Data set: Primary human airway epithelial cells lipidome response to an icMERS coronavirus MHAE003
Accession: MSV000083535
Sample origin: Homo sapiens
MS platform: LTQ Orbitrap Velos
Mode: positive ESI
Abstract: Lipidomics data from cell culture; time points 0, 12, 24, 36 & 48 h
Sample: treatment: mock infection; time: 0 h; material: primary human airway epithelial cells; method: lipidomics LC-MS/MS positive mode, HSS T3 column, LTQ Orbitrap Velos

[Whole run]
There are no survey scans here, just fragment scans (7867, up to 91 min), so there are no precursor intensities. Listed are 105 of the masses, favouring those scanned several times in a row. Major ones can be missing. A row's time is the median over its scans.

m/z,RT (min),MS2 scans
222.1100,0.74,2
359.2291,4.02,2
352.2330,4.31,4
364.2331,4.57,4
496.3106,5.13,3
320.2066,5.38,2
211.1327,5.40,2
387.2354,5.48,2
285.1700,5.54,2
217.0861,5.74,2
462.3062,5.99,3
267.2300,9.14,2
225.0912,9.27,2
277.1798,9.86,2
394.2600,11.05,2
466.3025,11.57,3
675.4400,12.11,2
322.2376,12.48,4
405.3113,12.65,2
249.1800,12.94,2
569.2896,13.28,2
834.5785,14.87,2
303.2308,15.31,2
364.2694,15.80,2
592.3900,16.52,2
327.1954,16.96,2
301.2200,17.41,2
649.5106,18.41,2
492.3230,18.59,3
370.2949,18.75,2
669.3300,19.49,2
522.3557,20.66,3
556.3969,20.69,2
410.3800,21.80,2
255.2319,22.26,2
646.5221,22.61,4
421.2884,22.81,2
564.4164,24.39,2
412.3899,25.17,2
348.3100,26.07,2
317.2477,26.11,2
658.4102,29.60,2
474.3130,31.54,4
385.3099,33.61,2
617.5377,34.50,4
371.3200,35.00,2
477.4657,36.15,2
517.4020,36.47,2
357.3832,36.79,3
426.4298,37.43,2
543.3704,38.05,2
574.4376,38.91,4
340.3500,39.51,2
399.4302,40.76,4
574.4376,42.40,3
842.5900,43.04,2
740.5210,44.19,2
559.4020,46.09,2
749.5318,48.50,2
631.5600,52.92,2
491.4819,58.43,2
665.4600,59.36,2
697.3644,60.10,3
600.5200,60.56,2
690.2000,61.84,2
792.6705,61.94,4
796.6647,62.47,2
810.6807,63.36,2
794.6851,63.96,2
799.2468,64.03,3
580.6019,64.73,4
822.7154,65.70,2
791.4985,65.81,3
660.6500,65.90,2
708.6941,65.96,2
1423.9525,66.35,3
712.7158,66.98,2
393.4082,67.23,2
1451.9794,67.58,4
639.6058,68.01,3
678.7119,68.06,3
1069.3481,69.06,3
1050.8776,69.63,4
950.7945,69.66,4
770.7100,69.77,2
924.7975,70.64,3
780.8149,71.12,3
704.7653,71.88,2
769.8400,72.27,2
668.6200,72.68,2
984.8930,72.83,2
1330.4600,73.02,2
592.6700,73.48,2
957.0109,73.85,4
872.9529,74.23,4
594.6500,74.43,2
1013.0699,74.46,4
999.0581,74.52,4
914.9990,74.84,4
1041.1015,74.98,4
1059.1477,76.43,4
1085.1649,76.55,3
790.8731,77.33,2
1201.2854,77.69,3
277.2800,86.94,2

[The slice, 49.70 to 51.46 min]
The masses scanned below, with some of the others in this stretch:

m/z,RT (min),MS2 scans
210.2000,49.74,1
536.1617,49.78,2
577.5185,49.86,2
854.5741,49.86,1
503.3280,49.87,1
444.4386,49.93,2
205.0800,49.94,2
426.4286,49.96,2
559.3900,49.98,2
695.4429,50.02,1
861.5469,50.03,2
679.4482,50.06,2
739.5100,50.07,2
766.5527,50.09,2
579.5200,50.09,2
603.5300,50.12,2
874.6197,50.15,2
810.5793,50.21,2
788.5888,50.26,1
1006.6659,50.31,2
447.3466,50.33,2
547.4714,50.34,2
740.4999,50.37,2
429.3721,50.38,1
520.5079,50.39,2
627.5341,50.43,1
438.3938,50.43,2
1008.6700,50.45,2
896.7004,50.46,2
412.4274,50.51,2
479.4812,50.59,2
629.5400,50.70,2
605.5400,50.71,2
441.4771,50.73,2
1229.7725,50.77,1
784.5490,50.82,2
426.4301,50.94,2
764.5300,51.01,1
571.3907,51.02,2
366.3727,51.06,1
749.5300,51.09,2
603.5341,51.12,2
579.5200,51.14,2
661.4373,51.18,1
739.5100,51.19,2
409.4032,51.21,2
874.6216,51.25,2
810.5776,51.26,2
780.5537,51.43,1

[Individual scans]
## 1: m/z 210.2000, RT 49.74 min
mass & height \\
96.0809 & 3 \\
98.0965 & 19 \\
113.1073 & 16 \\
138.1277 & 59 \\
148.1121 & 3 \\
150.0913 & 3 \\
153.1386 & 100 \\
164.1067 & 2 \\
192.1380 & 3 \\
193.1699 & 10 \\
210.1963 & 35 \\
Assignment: No formula scored well. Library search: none.

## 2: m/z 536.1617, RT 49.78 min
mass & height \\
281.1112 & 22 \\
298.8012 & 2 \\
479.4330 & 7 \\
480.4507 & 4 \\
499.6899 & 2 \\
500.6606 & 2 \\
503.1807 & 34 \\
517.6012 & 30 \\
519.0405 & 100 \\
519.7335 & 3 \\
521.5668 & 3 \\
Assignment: Likely siloxane background ion. This scan alone may not settle the call. Estimated probability 0.93.

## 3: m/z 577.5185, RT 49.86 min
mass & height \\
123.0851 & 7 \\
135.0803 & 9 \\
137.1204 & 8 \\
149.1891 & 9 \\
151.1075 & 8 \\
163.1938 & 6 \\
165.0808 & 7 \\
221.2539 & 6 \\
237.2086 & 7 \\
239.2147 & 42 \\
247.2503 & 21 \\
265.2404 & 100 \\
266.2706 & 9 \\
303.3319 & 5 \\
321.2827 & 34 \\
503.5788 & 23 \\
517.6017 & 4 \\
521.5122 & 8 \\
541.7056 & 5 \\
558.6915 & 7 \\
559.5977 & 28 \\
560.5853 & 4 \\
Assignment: Ion formula C37H69O4+; adduct and structure open. This scan alone may not settle the call. Some main peaks are unassigned, so the spectrum may be mixed.

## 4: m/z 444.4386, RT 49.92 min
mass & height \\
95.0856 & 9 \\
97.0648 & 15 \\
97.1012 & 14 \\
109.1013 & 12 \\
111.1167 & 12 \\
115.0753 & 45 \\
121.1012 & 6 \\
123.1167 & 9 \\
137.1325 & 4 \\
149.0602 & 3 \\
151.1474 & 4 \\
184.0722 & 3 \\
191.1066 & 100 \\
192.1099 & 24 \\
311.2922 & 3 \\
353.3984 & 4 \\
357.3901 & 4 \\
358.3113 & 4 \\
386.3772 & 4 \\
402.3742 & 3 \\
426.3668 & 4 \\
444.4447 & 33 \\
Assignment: Best ion formula, uncertain: C27H58NO3+. This scan alone may not settle the call.

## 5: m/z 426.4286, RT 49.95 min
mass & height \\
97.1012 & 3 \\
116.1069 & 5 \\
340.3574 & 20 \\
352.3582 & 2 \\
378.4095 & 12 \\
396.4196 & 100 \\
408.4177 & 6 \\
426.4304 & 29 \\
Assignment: Likely formula C27H55NO2 ([M+H]+, ion C27H56NO2+). Estimated probability 0.84.
Fragment ions:
- 116.1069 C6H14NO+
- 340.3574 C22H46NO+ (C5H10O lost)
- 378.4095 C26H52N+ (CH4O2 lost)
- 396.4196 C26H54NO+ (CH2O lost)
- 408.4177 C27H54NO+ (H2O lost)
- 426.4304 precursor

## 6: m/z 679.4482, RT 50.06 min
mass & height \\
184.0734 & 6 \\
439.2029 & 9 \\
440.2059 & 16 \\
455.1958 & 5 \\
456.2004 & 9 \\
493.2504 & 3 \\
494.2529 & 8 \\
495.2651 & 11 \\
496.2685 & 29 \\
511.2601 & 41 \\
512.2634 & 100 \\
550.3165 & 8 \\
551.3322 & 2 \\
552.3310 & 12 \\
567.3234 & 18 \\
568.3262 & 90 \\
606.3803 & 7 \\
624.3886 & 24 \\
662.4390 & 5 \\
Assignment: No formula scored well. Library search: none.

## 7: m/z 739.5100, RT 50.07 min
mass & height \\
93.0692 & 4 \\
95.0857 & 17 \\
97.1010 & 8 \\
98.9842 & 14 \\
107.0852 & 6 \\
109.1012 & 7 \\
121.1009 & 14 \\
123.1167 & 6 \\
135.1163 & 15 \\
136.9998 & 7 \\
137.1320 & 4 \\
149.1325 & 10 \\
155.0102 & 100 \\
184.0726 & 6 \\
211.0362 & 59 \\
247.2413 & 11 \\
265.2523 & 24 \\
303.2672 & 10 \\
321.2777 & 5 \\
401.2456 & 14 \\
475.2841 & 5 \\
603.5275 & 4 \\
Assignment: Fragments with one fitting formula: 149.1325 C11H17+, 135.1163 C10H15+, 123.1167 C9H15+, 121.1009 C9H13+, 109.1012 C8H13+, 107.0852 C8H11+, 97.1010 C7H13+, 95.0857 C7H11+. Formula candidates: C38H76O11P+, score 0.16; C43H72NaO8+, score 0.08. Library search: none.

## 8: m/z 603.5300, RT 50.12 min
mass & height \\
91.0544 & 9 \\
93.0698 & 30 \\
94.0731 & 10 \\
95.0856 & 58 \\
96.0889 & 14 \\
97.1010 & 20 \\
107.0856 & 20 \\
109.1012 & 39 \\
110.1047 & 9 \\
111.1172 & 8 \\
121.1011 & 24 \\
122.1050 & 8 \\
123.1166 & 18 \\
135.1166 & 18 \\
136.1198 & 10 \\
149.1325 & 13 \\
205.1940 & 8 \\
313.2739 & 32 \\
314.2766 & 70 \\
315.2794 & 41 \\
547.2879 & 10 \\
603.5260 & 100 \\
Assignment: Fragments with one fitting formula: 149.1325 C11H17+, 135.1166 C10H15+, 123.1166 C9H15+, 121.1011 C9H13+, 111.1172 C8H15+, 109.1012 C8H13+, 107.0856 C8H11+, 97.1010 C7H13+, 95.0856 C7H11+, 93.0698 C7H9+, 91.0544 C7H7+. No formula scored well. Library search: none.

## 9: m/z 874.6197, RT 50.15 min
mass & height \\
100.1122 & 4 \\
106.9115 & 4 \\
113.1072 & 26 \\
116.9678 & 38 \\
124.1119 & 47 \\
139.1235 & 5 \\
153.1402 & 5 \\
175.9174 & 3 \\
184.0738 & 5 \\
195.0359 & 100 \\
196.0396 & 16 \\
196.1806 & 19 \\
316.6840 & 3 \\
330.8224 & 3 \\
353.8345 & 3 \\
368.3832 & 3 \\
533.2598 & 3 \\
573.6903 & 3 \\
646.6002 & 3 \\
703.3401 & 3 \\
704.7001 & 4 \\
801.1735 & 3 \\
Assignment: Fragments with one fitting formula: 124.1119 C8H14N+, 113.1072 C6H13N2+. No formula scored well. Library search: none.

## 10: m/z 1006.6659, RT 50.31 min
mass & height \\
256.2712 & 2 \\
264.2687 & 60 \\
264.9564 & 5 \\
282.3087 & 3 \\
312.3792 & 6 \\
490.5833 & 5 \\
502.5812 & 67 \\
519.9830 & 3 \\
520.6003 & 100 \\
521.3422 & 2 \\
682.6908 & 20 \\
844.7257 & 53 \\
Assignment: Ion formula C52H96NO17+; adduct and structure open. This scan alone may not settle the call. Some main peaks are unassigned, so the spectrum may be mixed.

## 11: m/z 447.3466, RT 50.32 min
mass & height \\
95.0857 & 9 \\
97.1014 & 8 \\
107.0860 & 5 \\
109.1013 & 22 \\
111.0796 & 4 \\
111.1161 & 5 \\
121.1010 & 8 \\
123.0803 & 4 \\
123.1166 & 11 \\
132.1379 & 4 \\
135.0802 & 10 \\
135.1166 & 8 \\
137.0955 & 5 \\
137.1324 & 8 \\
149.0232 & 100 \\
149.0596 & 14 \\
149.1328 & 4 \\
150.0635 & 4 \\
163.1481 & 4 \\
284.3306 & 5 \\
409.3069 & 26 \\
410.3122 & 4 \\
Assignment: Best ion formula, uncertain: C28H47O4+. Estimated probability 0.87. Class: Benzene and substituted derivatives.
Fragment ions:
- 95.0857 C7H11+
- 97.1014 C7H13+
- 107.0860 C8H11+
- 109.1013 C8H13+
- 111.1161 C8H15+
- 121.1010 C9H13+
- 123.0803 C8H11O+
- 123.1166 C9H15+
- 135.0802 C9H11O+
- 135.1166 C10H15+
- 137.0955 C9H13O+
- 137.1324 C10H17+
- 149.0232 C8H5O3+
- 149.0596 C9H9O2+

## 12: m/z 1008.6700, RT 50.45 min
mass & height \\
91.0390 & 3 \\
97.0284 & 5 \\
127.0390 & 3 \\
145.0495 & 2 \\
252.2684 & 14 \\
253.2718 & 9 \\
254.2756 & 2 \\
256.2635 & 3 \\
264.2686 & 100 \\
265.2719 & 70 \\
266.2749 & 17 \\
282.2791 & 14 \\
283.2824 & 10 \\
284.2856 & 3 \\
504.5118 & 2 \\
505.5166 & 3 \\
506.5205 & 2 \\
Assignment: Best ion formula, uncertain: C52H96NO17+. The selected precursor is its M+2 isotope peak. Estimated probability 0.70.

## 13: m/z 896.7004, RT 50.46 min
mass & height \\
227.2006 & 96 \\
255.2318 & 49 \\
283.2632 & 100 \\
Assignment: Likely CCCCCCCCCCCCCCCC(=O)OCCOCCOCCOCCOCCOCCOCCOCCOCCOCCOC(=O)CCCCCCCCCCC or a close isomer (C48H94O13, [M+NH4]+). Estimated probability 0.79.
Fragment ions:
- 227.2006 C14H27O2+
- 255.2318 C16H31O2+
- 283.2632 C18H35O2+

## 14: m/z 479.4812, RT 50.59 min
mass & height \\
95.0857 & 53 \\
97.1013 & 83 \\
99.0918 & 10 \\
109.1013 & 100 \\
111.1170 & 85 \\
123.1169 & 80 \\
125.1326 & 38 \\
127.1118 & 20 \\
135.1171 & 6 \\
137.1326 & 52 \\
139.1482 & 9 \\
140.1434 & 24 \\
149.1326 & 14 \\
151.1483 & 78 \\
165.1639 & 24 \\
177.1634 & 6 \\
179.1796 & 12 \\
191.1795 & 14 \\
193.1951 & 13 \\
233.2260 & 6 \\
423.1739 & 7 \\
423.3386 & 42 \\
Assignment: Fragments with one fitting formula: 165.1639 C12H21+, 151.1483 C11H19+, 149.1326 C11H17+, 140.1434 C9H18N+, 139.1482 C10H19+, 137.1326 C10H17+, 135.1171 C10H15+, 125.1326 C9H17+, 123.1169 C9H15+, 111.1170 C8H15+, 109.1013 C8H13+, 99.0918 C5H11N2+, 97.1013 C7H13+, 95.0857 C7H11+. No formula scored well. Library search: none.

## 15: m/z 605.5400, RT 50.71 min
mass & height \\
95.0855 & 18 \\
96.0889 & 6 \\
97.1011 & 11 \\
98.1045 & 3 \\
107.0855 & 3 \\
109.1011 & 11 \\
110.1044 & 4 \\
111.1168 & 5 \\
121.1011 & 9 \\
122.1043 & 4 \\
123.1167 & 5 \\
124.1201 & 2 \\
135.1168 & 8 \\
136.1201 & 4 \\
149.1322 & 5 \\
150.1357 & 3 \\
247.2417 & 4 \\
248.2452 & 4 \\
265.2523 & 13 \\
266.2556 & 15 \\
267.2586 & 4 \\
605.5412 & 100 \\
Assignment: Fragments with one fitting formula: 149.1322 C11H17+, 135.1168 C10H15+, 123.1167 C9H15+, 121.1011 C9H13+, 111.1168 C8H15+, 109.1011 C8H13+, 107.0855 C8H11+, 97.1011 C7H13+, 95.0855 C7H11+. No formula scored well. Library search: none.

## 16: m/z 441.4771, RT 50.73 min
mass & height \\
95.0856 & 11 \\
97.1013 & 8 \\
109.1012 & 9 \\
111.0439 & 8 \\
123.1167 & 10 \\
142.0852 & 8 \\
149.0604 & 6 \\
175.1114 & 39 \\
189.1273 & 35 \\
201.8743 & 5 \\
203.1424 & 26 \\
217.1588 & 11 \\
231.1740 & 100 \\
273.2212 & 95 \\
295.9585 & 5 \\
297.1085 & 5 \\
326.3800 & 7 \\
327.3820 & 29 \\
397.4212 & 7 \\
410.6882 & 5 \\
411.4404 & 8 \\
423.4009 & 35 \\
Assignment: Fragments with one fitting formula: 123.1167 C9H15+, 109.1012 C8H13+, 97.1013 C7H13+, 95.0856 C7H11+. No formula scored well. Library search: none.

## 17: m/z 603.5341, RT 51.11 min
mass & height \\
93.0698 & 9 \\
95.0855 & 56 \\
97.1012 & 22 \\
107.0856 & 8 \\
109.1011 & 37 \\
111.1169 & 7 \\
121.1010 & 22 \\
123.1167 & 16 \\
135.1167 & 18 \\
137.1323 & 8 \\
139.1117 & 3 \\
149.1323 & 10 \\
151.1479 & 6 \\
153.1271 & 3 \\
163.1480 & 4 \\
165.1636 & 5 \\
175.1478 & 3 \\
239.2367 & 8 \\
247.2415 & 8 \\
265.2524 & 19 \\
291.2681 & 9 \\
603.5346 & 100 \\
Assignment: Likely formula C39H72O5 ([M+H-H2O]+, ion C39H71O4+). Estimated probability 0.89. Class: Glycerolipids.
Fragment ions:
- 93.0698 C7H9+
- 95.0855 C7H11+
- 97.1012 C7H13+
- 107.0856 C8H11+
- 109.1011 C8H13+
- 111.1169 C8H15+
- 121.1010 C9H13+
- 123.1167 C9H15+
- 135.1167 C10H15+
- 137.1323 C10H17+
- 139.1117 C9H15O+
- 149.1323 C11H17+
- 151.1479 C11H19+
- 153.1271 C10H17O+
- 163.1480 C12H19+
- 165.1636 C12H21+
- 175.1478 C13H19+
- 239.2367 C16H31O+
- 247.2415 C18H31+
- 265.2524 C18H33O+
- 291.2681 C20H35O+
- 603.5346 precursor

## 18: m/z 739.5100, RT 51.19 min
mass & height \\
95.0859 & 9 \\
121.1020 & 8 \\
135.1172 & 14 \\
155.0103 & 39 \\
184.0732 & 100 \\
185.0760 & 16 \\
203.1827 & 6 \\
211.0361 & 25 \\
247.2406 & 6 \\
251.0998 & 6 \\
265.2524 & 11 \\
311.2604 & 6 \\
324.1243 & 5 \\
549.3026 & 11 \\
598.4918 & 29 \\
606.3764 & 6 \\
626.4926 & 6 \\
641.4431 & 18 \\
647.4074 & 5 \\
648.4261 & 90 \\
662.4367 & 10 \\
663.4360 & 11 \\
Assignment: Mass differences fit C2H8NO4P to 598.4918. Fragments with one fitting formula: 135.1172 C10H15+, 121.1020 C9H13+, 95.0859 C7H11+. No formula scored well. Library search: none.

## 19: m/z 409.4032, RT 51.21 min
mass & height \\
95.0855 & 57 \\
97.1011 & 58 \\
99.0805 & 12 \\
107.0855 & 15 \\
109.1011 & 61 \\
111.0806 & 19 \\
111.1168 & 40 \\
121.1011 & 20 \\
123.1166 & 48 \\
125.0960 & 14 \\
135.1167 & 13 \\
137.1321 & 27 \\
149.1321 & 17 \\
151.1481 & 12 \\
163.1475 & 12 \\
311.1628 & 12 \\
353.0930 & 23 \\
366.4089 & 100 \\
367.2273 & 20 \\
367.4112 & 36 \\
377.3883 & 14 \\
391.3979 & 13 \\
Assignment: Likely formula C27H52O2 ([M+H]+, ion C27H53O2+). This scan alone may not settle the call. Estimated probability 0.86.
Fragment ions:
- 95.0855 C7H11+
- 97.1011 C7H13+
- 99.0805 C6H11O+
- 107.0855 C8H11+
- 109.1011 C8H13+
- 111.0806 C7H11O+
- 111.1168 C8H15+
- 121.1011 C9H13+
- 123.1166 C9H15+
- 125.0960 C8H13O+
- 135.1167 C10H15+
- 137.1321 C10H17+
- 149.1321 C11H17+
- 151.1481 C11H19+
- 163.1475 C12H19+

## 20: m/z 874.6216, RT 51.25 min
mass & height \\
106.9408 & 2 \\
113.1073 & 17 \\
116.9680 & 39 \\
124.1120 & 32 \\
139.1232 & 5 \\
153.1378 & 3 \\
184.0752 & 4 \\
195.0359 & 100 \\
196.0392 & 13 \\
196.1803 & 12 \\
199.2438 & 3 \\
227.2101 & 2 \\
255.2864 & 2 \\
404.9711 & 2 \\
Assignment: Fragments with one fitting formula: 124.1120 C8H14N+, 113.1073 C6H13N2+. No formula scored well. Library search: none.

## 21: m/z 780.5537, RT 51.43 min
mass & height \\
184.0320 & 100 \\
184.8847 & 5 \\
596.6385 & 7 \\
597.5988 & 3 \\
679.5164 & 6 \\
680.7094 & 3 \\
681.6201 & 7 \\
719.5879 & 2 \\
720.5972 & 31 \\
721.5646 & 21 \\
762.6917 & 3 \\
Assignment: Best ion formula, uncertain: C44H79NO8P+. Estimated probability 0.79.

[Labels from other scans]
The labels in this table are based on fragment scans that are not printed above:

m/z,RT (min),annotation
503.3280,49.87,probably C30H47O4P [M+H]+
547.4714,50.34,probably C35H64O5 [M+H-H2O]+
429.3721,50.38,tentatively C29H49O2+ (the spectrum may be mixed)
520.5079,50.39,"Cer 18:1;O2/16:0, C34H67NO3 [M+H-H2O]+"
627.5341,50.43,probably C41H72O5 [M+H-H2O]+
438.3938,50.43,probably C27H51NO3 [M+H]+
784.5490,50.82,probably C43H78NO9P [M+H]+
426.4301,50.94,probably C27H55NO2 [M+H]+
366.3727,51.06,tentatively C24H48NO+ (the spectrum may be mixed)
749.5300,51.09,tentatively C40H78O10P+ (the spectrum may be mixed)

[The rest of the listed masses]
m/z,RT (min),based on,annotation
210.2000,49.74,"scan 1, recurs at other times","unassigned (perhaps background, or a peak's tail)"
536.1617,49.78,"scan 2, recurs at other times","probably a siloxane background ion (perhaps background, or a peak's tail)"
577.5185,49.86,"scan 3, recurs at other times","probably C37H69O4+ (the spectrum may be mixed) (perhaps background, or a peak's tail)"
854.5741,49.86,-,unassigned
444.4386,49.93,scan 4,tentatively C27H58NO3+
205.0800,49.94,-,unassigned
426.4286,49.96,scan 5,probably C27H55NO2 [M+H]+
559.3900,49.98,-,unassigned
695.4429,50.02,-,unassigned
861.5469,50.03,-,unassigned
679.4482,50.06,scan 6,unassigned
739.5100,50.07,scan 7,unassigned
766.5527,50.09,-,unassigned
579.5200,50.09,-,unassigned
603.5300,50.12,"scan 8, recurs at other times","unassigned (perhaps background, or a peak's tail)"
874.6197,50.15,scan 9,unassigned
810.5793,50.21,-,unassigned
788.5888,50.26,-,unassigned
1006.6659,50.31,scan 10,probably C52H96NO17+ (the spectrum may be mixed)
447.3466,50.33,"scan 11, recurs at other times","tentatively C28H47O4+ (perhaps background, or a peak's tail)"
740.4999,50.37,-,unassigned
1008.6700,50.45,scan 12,perhaps an isotope peak of C52H96NO17+
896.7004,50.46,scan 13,"likely CCCCCCCCCCCCCCCC(=O)OCCOCCOCCOCCOCCOCCOCCOCCOCCOCCOC(=O)CCCCCCCCCCC or an isomer, C48H94O13 [M+NH4]+, usually a lab contaminant"
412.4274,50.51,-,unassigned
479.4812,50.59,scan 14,unassigned
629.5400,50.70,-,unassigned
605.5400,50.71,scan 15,unassigned
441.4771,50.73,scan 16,unassigned
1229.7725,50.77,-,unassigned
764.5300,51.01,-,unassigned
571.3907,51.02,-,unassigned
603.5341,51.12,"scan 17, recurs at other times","probably C39H72O5 [M+H-H2O]+ (perhaps background, or a peak's tail)"
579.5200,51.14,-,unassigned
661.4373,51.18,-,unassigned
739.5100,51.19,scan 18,unassigned
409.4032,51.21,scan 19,probably C27H52O2 [M+H]+
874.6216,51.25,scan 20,unassigned
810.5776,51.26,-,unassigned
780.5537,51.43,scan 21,tentatively C44H79NO8P+